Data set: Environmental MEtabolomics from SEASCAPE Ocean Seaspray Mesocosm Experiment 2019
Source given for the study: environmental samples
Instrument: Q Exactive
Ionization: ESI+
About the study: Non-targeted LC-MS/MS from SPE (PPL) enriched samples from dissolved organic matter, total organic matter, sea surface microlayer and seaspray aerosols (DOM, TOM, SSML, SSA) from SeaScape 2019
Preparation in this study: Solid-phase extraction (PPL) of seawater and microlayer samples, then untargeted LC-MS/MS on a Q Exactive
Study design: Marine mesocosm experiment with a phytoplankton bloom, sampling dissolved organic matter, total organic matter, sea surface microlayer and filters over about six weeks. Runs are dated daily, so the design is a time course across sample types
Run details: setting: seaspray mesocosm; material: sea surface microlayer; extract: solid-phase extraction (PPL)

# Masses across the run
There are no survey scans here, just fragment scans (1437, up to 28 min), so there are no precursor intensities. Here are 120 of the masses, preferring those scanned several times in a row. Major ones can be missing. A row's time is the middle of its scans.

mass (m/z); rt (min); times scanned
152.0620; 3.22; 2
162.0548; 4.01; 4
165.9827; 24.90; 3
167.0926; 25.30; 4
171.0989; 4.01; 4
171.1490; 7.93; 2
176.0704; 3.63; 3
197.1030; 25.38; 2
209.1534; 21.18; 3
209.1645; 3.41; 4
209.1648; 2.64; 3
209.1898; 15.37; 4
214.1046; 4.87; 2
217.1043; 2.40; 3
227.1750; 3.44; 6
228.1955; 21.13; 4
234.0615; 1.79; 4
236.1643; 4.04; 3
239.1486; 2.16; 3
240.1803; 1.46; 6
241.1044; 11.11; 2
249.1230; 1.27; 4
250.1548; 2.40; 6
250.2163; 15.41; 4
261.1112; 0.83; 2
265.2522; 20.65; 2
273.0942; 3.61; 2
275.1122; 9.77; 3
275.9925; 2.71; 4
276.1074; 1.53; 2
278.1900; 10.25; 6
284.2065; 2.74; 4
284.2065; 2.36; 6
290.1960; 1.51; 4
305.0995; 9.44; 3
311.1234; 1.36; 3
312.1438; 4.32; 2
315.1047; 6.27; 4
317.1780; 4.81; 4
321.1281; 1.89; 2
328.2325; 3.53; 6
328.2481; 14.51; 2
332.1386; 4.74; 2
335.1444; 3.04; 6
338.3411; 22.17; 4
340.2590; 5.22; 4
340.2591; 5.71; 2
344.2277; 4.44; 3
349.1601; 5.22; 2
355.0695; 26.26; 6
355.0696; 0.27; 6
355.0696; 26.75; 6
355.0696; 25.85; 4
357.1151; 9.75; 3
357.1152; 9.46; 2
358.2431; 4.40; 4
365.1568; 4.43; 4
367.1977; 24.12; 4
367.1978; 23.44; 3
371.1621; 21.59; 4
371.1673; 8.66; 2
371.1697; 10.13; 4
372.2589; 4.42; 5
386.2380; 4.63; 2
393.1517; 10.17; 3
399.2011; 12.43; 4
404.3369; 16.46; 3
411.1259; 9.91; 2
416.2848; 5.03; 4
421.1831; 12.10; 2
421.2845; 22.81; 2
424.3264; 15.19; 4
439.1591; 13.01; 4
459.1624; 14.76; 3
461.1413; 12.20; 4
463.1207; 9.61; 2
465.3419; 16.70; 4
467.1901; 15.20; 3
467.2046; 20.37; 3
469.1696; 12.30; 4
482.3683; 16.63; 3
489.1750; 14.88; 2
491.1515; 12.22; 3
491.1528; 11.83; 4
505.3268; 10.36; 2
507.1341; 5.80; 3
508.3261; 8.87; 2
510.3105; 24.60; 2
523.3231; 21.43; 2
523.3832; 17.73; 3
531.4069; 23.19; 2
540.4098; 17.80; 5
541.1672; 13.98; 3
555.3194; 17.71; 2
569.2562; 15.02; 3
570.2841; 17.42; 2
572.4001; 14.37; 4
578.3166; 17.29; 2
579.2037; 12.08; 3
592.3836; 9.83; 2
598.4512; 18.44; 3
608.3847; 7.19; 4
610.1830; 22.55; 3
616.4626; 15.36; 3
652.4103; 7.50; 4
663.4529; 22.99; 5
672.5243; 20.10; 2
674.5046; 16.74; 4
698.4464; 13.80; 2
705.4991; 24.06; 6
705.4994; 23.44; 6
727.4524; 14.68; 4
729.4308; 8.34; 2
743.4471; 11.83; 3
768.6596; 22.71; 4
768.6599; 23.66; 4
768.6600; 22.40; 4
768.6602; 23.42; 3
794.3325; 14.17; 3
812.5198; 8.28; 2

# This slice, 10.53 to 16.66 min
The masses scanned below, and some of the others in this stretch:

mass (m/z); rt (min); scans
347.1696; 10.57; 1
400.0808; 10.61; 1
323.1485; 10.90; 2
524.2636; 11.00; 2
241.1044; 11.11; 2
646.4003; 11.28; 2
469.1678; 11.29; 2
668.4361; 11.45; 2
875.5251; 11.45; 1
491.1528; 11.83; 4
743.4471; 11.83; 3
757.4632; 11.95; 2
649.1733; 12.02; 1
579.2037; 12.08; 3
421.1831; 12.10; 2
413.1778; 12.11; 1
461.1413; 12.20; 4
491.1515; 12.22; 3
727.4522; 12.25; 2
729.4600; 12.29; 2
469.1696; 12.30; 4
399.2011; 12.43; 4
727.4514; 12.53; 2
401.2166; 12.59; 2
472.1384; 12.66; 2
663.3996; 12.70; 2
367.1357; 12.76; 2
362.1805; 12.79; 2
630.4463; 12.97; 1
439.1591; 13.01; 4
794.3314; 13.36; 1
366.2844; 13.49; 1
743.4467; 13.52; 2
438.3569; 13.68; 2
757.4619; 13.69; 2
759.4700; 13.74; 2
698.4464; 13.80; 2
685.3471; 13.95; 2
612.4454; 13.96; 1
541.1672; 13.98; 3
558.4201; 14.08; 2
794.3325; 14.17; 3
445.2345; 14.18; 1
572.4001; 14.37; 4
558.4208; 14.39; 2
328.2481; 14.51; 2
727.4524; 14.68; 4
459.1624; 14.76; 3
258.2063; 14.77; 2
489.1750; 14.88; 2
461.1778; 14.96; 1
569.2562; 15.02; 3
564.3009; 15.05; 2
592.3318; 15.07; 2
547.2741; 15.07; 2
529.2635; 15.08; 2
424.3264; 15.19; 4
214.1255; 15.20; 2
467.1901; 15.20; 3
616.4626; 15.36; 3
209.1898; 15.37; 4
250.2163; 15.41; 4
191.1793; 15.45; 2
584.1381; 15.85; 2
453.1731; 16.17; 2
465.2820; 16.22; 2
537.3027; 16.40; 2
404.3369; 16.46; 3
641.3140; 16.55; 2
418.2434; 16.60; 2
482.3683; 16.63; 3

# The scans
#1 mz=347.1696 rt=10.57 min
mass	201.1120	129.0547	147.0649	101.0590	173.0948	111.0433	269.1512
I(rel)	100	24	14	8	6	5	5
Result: C16H27O8+; most likely C16H26O8 as [M+H]+. No structure assigned.
Fragment ions:
- 201.1120 C10H17O4+ (loss of C6H10O4)
- 173.0948 C12H13O+
- 147.0649 C6H11O4+
- 129.0547 C6H9O3+
- 111.0433 C6H7O2+
- 101.0590 C5H9O2+
Possible structures for C16H26O8 [M+H]+ (probability):
- 6-[4-(5-carboxypentanoyloxy)butoxy]-6-oxohexanoic acid, O=C(O)CCCCC(=O)OCCCCOC(=O)CCCCC(=O)O 0.46
- 6-[3-(5-carboxypentanoyloxy)butoxy]-6-oxohexanoic acid, CC(CCOC(=O)CCCCC(=O)O)OC(=O)CCCCC(=O)O 0.15
- CC(COC(=O)CCCCC(=O)O)COC(=O)CCCCC(=O)O 0.05
- other 0.34

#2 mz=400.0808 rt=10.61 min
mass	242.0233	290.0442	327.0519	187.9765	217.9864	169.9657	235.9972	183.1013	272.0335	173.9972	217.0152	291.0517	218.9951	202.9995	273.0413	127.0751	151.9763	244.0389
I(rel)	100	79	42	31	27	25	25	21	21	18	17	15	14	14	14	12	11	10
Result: Likely iron adduct ion: FeC16H24O8+.

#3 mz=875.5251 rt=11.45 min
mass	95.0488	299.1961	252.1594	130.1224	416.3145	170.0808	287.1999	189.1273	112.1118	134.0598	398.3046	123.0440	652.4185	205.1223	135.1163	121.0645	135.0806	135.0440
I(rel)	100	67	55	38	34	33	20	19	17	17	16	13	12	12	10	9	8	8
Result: By mass alone: 170.0808 C8H12NO3+, 135.1163 C10H15+, 135.0806 C9H11O+, 130.1224 C7H16NO+, 123.0440 C7H7O2+, 121.0645 C8H9O+, 112.1118 C7H14N+, 95.0488 C6H7O+. No confident formula. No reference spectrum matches.

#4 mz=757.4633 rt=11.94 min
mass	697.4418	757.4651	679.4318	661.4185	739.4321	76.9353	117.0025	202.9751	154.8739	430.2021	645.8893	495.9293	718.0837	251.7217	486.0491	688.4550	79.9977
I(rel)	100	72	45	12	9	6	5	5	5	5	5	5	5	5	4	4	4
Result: Ion formula probably C42H65N2O10+. A better scan would help confirm this.
Fragment ions:
- 757.4651 precursor
- 697.4418 C40H61N2O8+ (loss of C2H4O2)
- 679.4318 C40H59N2O7+ (loss of C2H6O3)
- 661.4185 C40H57N2O6+

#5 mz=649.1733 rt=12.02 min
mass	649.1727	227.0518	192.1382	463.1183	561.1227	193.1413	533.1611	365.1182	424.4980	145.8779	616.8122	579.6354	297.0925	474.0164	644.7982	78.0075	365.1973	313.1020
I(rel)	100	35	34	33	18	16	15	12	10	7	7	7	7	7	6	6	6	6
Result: Composition C28H34NaO16+; not identified further.

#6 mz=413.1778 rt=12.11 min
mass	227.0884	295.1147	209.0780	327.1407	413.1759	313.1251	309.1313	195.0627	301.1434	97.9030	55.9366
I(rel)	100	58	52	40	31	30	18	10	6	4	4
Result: C18H30NaO9+; most likely C18H30O9 as [M+Na]+. No structure assigned.
Fragment ions:
- 413.1759 precursor
- 327.1407 C14H24NaO7+ (loss of C4H6O2)
- 313.1251 C13H22NaO7+ (loss of C5H8O2)
- 295.1147 C13H20NaO6+ (loss of C5H10O3)
- 227.0884 C9H16NaO5+ (loss of C9H14O4)
- 209.0780 C9H14NaO4+
- 195.0627 C8H12NaO4+

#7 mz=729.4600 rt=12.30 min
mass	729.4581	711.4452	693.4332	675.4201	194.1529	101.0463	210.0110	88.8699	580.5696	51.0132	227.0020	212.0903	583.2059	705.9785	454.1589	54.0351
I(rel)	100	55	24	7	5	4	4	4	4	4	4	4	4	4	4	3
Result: Ion formula probably C41H63N2O9+. The selected precursor is its M+2 isotope peak.

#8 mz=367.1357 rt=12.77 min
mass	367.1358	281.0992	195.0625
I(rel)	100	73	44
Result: Composition C16H24NaO8+; not identified further.
Fragment ions:
- 367.1358 precursor
- 281.0992 C12H18NaO6+ (loss of C4H6O2)
- 195.0625 C8H12NaO4+ (loss of C8H12O4)

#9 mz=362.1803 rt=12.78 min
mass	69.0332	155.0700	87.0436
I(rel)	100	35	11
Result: C16H28NO8+; most likely C16H24O8 as [M+NH4]+. No structure assigned.
Fragment ions:
- 155.0700 C8H11O3+
- 87.0436 C4H7O2+
- 69.0332 C4H5O+
Possible structures for C16H24O8 [M+NH4]+ (probability):
- CC1CC(=O)OC(C)CC(=O)OC(C)CC(=O)OC(C)CC(=O)O1 0.48
- CC=CC(=O)OC(C)CC(=O)OC(C)CC(=O)OC(C)CC(=O)O (in silico) 0.03
- other 0.49

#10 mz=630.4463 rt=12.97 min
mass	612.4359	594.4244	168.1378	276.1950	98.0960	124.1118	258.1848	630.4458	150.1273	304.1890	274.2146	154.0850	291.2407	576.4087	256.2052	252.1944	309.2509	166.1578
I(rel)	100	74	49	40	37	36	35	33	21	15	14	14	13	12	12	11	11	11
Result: Composition C36H60N3O6+; not identified further.
Fragment ions:
- 630.4458 precursor
- 612.4359 C36H58N3O5+ (loss of H2O)
- 594.4244 C36H56N3O4+ (loss of 2 H2O)
- 304.1890 C18H26NO3+
- 276.1950 C17H26NO2+
- 258.1848 C17H24NO+
- 256.2052 C18H26N+
- 252.1944 C15H26NO2+
- 168.1378 C10H18NO+
- 166.1578 C11H20N+
- 154.0850 C8H12NO2+
- 150.1273 C10H16N+
- 124.1118 C8H14N+
- 98.0960 C6H12N+

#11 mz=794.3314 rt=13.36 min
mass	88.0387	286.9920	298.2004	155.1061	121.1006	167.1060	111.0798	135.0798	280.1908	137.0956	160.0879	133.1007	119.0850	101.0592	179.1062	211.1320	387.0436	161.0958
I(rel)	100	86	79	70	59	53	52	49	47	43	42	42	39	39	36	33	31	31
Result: By mass alone: 155.1061 C9H15O2+, 137.0956 C9H13O+, 135.0798 C9H11O+, 133.1007 C10H13+, 121.1006 C9H13+, 119.0850 C9H11+, 111.0798 C7H11O+, 101.0592 C5H9O2+, 88.0387 C3H6NO2+. No confident formula. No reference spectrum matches.

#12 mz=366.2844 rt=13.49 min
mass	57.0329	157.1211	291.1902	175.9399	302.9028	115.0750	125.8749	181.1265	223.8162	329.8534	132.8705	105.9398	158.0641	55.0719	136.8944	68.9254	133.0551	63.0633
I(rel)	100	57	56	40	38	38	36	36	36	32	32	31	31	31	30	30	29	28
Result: Ion formula probably C18H40NO6+. Another ion of the same compound would help confirm this.

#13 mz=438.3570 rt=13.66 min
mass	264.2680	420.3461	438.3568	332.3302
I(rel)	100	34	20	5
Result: Composition C26H48NO4+; not identified further.
Fragment ions:
- 438.3568 precursor
- 420.3461 C26H46NO3+ (loss of H2O)
- 332.3302 C23H42N+ (loss of C3H6O4)
- 264.2680 C18H34N+ (loss of C8H14O4)

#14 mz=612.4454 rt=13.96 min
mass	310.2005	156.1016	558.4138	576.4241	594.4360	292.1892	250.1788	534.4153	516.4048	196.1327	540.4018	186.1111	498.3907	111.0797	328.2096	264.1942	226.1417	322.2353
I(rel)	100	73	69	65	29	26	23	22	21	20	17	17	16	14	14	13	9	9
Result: Composition C34H62NO8+; not identified further.
Fragment ions:
- 594.4360 C34H60NO7+ (loss of H2O)
- 576.4241 C34H58NO6+ (loss of 2 H2O)
- 558.4138 C34H56NO5+ (loss of 3 H2O)
- 540.4018 C34H54NO4+
- 534.4153 C32H56NO5+ (loss of C2H6O3)
- 516.4048 C32H54NO4+
- 310.2005 C17H28NO4+
- 292.1892 C17H26NO3+
- 264.1942 C16H26NO2+
- 250.1788 C15H24NO2+
- 196.1327 C11H18NO2+
- 186.1111 C9H16NO3+
- 156.1016 C8H14NO2+
- 111.0797 C7H11O+

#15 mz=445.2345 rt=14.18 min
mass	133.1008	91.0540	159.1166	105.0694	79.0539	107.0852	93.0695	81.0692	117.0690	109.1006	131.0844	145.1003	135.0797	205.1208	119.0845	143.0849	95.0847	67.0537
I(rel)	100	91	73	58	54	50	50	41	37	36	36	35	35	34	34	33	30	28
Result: Ion C23H38ClO6+; neutral C23H37ClO6, RDBE 5; structure open.
Fragment ions:
- 205.1208 C13H17O2+
- 159.1166 C12H15+
- 145.1003 C11H13+
- 143.0849 C11H11+
- 135.0797 C9H11O+
- 133.1008 C10H13+
- 131.0844 C10H11+
- 119.0845 C9H11+
- 117.0690 C9H9+
- 109.1006 C8H13+
- 107.0852 C8H11+
- 105.0694 C8H9+
- 95.0847 C7H11+
- 93.0695 C7H9+
- 91.0540 C7H7+
- 81.0692 C6H9+
- 79.0539 C6H7+
- 67.0537 C5H7+

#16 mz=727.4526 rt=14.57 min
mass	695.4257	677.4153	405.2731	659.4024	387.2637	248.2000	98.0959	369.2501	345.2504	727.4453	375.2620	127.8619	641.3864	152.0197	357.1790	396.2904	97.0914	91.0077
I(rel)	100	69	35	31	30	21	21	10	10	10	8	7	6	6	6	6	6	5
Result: Neutral losses: CH4O to 695.4257. By mass alone: 98.0959 C6H12N+. No confident formula. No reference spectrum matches.

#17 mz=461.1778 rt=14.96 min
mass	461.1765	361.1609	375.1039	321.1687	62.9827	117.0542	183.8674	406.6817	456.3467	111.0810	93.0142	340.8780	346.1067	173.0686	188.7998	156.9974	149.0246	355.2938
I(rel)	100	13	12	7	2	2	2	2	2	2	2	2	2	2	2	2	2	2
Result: Ion formula probably C22H30NaO9+.
Fragment ions:
- 461.1765 precursor
- 375.1039 C17H20NaO8+ (loss of C5H10O)
- 361.1609 C18H26NaO6+ (loss of C4H4O3)
- 321.1687 C18H25O5+ (loss of C4H5NaO4)
- 117.0542 C5H9O3+
- 111.0810 C7H11O+

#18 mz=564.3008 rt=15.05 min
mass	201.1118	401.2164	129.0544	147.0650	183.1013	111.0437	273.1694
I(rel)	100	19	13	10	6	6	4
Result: Composition C26H46NO12+; not identified further. Likely class: Carboxylic acids and derivatives.
Fragment ions:
- 401.2164 C20H33O8+ (loss of C6H13NO4)
- 273.1694 C14H25O5+
- 201.1118 C10H17O4+
- 183.1013 C10H15O3+
- 147.0650 C6H11O4+
- 129.0544 C6H9O3+
- 111.0437 C6H7O2+

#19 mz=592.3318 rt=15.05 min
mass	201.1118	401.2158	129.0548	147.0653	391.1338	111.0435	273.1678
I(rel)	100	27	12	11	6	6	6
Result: C28H50NO12+; most likely C28H46O12 as [M+NH4]+. No structure assigned. Likely class: Carboxylic acids and derivatives.
Fragment ions:
- 401.2158 C20H33O8+ (loss of C8H17NO4)
- 201.1118 C10H17O4+
- 147.0653 C6H11O4+
- 129.0548 C6H9O3+
- 111.0435 C6H7O2+

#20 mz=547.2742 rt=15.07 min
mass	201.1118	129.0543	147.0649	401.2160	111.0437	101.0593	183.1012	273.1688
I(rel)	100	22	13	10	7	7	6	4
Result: C26H43O12+; most likely C26H42O12 as [M+H]+. No structure assigned. Likely class: Carboxylic acids and derivatives.
Fragment ions:
- 401.2160 C20H33O8+ (loss of C6H10O4)
- 273.1688 C14H25O5+
- 201.1118 C10H17O4+
- 183.1012 C10H15O3+
- 147.0649 C6H11O4+
- 129.0543 C6H9O3+
- 111.0437 C6H7O2+
- 101.0593 C5H9O2+
Possible structures for C26H42O12 [M+H]+ (probability):
- O=C(O)CCCCC(=O)OCCCCOC(=O)CCCCC(=O)OCCCCOC(=O)CCCCC(=O)O (in silico) 0.16
- other 0.84

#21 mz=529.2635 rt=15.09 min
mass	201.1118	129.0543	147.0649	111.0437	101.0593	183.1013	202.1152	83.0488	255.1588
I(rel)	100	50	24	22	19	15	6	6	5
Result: Appears at about the same time as scan 20, and together they fit one molecule, C26H42O12, as [M+H]+ there and [M+H-H2O]+ here. That would make the ion C26H41O11+.
Fragment ions:
- 255.1588 C14H23O4+
- 201.1118 C10H17O4+
- 183.1013 C10H15O3+
- 147.0649 C6H11O4+
- 129.0543 C6H9O3+
- 111.0437 C6H7O2+
- 101.0593 C5H9O2+
- 83.0488 C5H7O+

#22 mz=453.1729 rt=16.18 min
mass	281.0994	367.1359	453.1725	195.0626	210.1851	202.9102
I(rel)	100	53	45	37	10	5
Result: C20H30NaO10+; most likely C20H30O10 as [M+Na]+. No structure assigned. Likely class: Carboxylic acids and derivatives.
Fragment ions:
- 453.1725 precursor
- 367.1359 C16H24NaO8+ (loss of C4H6O2)
- 281.0994 C12H18NaO6+ (loss of C8H12O4)
- 195.0626 C8H12NaO4+
Possible structures for C20H30O10 [M+Na]+ (probability):
- CC1CC(=O)OC(C)CC(=O)OC(C)CC(=O)OC(C)CC(=O)OC(C)CC(=O)O1 0.51
- CCC1OC(=O)C(CC)OC(=O)C(CC)OC(=O)C(CC)OC(=O)C(CC)OC1=O 0.04
- other 0.45

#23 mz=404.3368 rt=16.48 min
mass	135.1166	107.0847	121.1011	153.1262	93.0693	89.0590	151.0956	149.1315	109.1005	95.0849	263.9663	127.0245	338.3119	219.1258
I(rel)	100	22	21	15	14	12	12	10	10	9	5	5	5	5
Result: Ion formula probably C22H46NO5+. A better scan would help confirm this.
Fragment ions:
- 153.1262 C10H17O+
- 151.0956 C6H15O4+
- 149.1315 C11H17+
- 135.1166 C10H15+
- 121.1011 C9H13+
- 109.1005 C8H13+
- 107.0847 C8H11+
- 95.0849 C7H11+
- 93.0693 C7H9+

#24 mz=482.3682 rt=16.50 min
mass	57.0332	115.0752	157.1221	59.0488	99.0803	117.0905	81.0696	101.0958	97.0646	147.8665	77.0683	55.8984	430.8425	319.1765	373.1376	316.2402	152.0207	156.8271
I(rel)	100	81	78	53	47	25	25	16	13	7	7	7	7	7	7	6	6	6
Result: C24H52NO8+; most likely C24H48O8 as [M+NH4]+. No structure assigned. Likely class: Organooxygen compounds.
Fragment ions:
- 157.1221 C9H17O2+
- 117.0905 C6H13O2+
- 115.0752 C6H11O2+
- 101.0958 C6H13O+
- 99.0803 C6H11O+
- 97.0646 C6H9O+
- 81.0696 C6H9+
- 59.0488 C3H7O+
- 57.0332 C3H5O+
Possible structures for C24H48O8 [M+NH4]+ (probability):
- C=CCOCC(C)OCC(C)OCC(C)OCC(C)OCC(C)OCC(C)OCC(C)O (in silico) 0.22
- other 0.78

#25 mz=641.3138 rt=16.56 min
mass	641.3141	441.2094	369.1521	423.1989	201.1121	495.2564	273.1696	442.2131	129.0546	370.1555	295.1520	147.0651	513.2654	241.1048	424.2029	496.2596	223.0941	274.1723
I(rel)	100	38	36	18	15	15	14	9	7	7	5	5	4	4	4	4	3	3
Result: C30H50NaO13+; most likely C30H50O13 as [M+Na]+. No structure assigned.
Fragment ions:
- 641.3141 precursor
- 513.2654 C24H42NaO10+ (loss of C6H8O3)
- 423.1989 C20H32NaO8+
- 369.1521 C16H26NaO8+
- 273.1696 C14H25O5+
- 241.1048 C10H18NaO5+
- 223.0941 C10H16NaO4+
- 201.1121 C10H17O4+
- 147.0651 C6H11O4+
- 129.0546 C6H9O3+

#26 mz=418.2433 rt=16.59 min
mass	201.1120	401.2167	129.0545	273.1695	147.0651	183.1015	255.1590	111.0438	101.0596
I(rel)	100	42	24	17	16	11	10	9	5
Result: Composition C20H36NO8+; not identified further.
Fragment ions:
- 401.2167 C20H33O8+ (loss of NH3)
- 273.1695 C14H25O5+ (loss of C6H11NO3)
- 255.1590 C14H23O4+ (loss of C6H13NO4)
- 201.1120 C10H17O4+
- 183.1015 C10H15O3+
- 147.0651 C6H11O4+
- 129.0545 C6H9O3+
- 111.0438 C6H7O2+
- 101.0596 C5H9O2+

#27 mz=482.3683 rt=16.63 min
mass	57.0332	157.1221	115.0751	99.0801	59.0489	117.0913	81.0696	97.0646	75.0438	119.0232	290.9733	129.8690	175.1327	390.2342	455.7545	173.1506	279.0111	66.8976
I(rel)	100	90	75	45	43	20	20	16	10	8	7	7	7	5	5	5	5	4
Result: C24H52NO8+; most likely C24H48O8 as [M+NH4]+. No structure assigned. Likely class: Organooxygen compounds.
Fragment ions:
- 175.1327 C9H19O3+
- 157.1221 C9H17O2+
- 117.0913 C6H13O2+
- 115.0751 C6H11O2+
- 99.0801 C6H11O+
- 97.0646 C6H9O+
- 81.0696 C6H9+
- 75.0438 C3H7O2+
- 59.0489 C3H7O+
- 57.0332 C3H5O+
Possible structures for C24H48O8 [M+NH4]+ (probability):
- C=CCOCC(C)OCC(C)OCC(C)OCC(C)OCC(C)OCC(C)OCC(C)O (in silico) 0.22
- other 0.78

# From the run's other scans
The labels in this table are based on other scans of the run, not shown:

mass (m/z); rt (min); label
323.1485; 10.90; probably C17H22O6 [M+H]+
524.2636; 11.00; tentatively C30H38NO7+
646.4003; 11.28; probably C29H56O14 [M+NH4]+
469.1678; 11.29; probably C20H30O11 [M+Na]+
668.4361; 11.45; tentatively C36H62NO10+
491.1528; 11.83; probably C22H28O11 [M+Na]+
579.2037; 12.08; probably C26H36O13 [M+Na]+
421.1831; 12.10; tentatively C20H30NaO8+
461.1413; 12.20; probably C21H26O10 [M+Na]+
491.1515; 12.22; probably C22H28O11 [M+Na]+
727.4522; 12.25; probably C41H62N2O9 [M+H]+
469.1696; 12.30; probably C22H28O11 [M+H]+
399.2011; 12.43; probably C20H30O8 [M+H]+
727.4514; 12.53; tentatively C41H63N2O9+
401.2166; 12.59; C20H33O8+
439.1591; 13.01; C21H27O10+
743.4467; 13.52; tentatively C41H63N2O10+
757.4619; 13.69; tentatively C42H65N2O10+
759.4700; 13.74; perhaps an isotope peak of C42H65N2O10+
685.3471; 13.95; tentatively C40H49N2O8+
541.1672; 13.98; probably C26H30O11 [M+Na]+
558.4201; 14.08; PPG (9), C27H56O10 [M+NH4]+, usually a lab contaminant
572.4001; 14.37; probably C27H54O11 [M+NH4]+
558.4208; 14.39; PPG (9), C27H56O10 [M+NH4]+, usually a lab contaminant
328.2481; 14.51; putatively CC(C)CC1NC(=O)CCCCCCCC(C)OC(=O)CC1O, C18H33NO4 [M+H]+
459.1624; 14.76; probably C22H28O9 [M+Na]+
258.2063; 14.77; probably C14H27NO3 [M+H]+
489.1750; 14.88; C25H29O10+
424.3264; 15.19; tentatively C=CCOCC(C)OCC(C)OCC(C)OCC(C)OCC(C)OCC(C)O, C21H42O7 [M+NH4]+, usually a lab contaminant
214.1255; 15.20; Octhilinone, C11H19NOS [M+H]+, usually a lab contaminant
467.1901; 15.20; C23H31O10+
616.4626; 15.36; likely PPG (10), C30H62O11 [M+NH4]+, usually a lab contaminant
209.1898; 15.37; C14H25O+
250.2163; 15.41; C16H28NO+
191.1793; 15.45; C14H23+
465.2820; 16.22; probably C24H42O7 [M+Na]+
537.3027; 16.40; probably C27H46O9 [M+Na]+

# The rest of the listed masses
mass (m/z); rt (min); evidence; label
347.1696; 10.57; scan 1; probably C16H26O8 [M+H]+
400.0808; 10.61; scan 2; probably an iron adduct ion
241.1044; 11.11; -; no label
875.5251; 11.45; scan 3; no label
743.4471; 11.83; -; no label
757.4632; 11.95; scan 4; tentatively C42H65N2O10+
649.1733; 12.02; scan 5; probably C28H34NaO16+
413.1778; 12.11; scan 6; probably C18H30O9 [M+Na]+
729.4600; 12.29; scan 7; perhaps an isotope peak of C41H63N2O9+
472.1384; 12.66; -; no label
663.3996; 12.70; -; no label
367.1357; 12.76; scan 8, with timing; probably [M+Na]+ of the molecule that gives 362.1805 (C16H24O8)
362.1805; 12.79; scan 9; probably C16H24O8 [M+NH4]+
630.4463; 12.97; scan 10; C36H60N3O6+
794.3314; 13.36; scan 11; no label
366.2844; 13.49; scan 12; tentatively C18H40NO6+
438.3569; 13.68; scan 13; C26H48NO4+
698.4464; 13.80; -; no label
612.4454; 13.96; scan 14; C34H62NO8+
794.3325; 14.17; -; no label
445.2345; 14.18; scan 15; C23H38ClO6+
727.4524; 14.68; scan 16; no label
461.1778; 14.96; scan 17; tentatively C22H30NaO9+
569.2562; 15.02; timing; probably [M+Na]+ of the molecule that gives 547.2741 (C26H42O12)
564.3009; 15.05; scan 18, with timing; probably [M+NH4]+ of the molecule that gives 547.2741 (C26H42O12)
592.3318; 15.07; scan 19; probably C28H46O12 [M+NH4]+
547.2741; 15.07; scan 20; probably C26H42O12 [M+H]+
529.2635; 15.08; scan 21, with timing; probably [M+H-H2O]+ of the molecule that gives 547.2741 (C26H42O12)
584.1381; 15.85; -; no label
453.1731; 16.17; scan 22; probably C20H30O10 [M+Na]+
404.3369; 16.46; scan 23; tentatively C22H46NO5+
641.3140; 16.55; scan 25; probably C30H50O13 [M+Na]+
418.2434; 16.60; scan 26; C20H36NO8+
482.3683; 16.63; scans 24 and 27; probably C24H48O8 [M+NH4]+

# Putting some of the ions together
- At 12.79 min, 2 masses probably come from one molecule, C16H24O8: 362.1805 [M+NH4]+ and 367.1357 [M+Na]+.
- At 15.07 min, 4 masses probably come from one molecule, C26H42O12: 547.2741 [M+H]+, 569.2562 [M+Na]+, 564.3009 [M+NH4]+ and 529.2635 [M+H-H2O]+.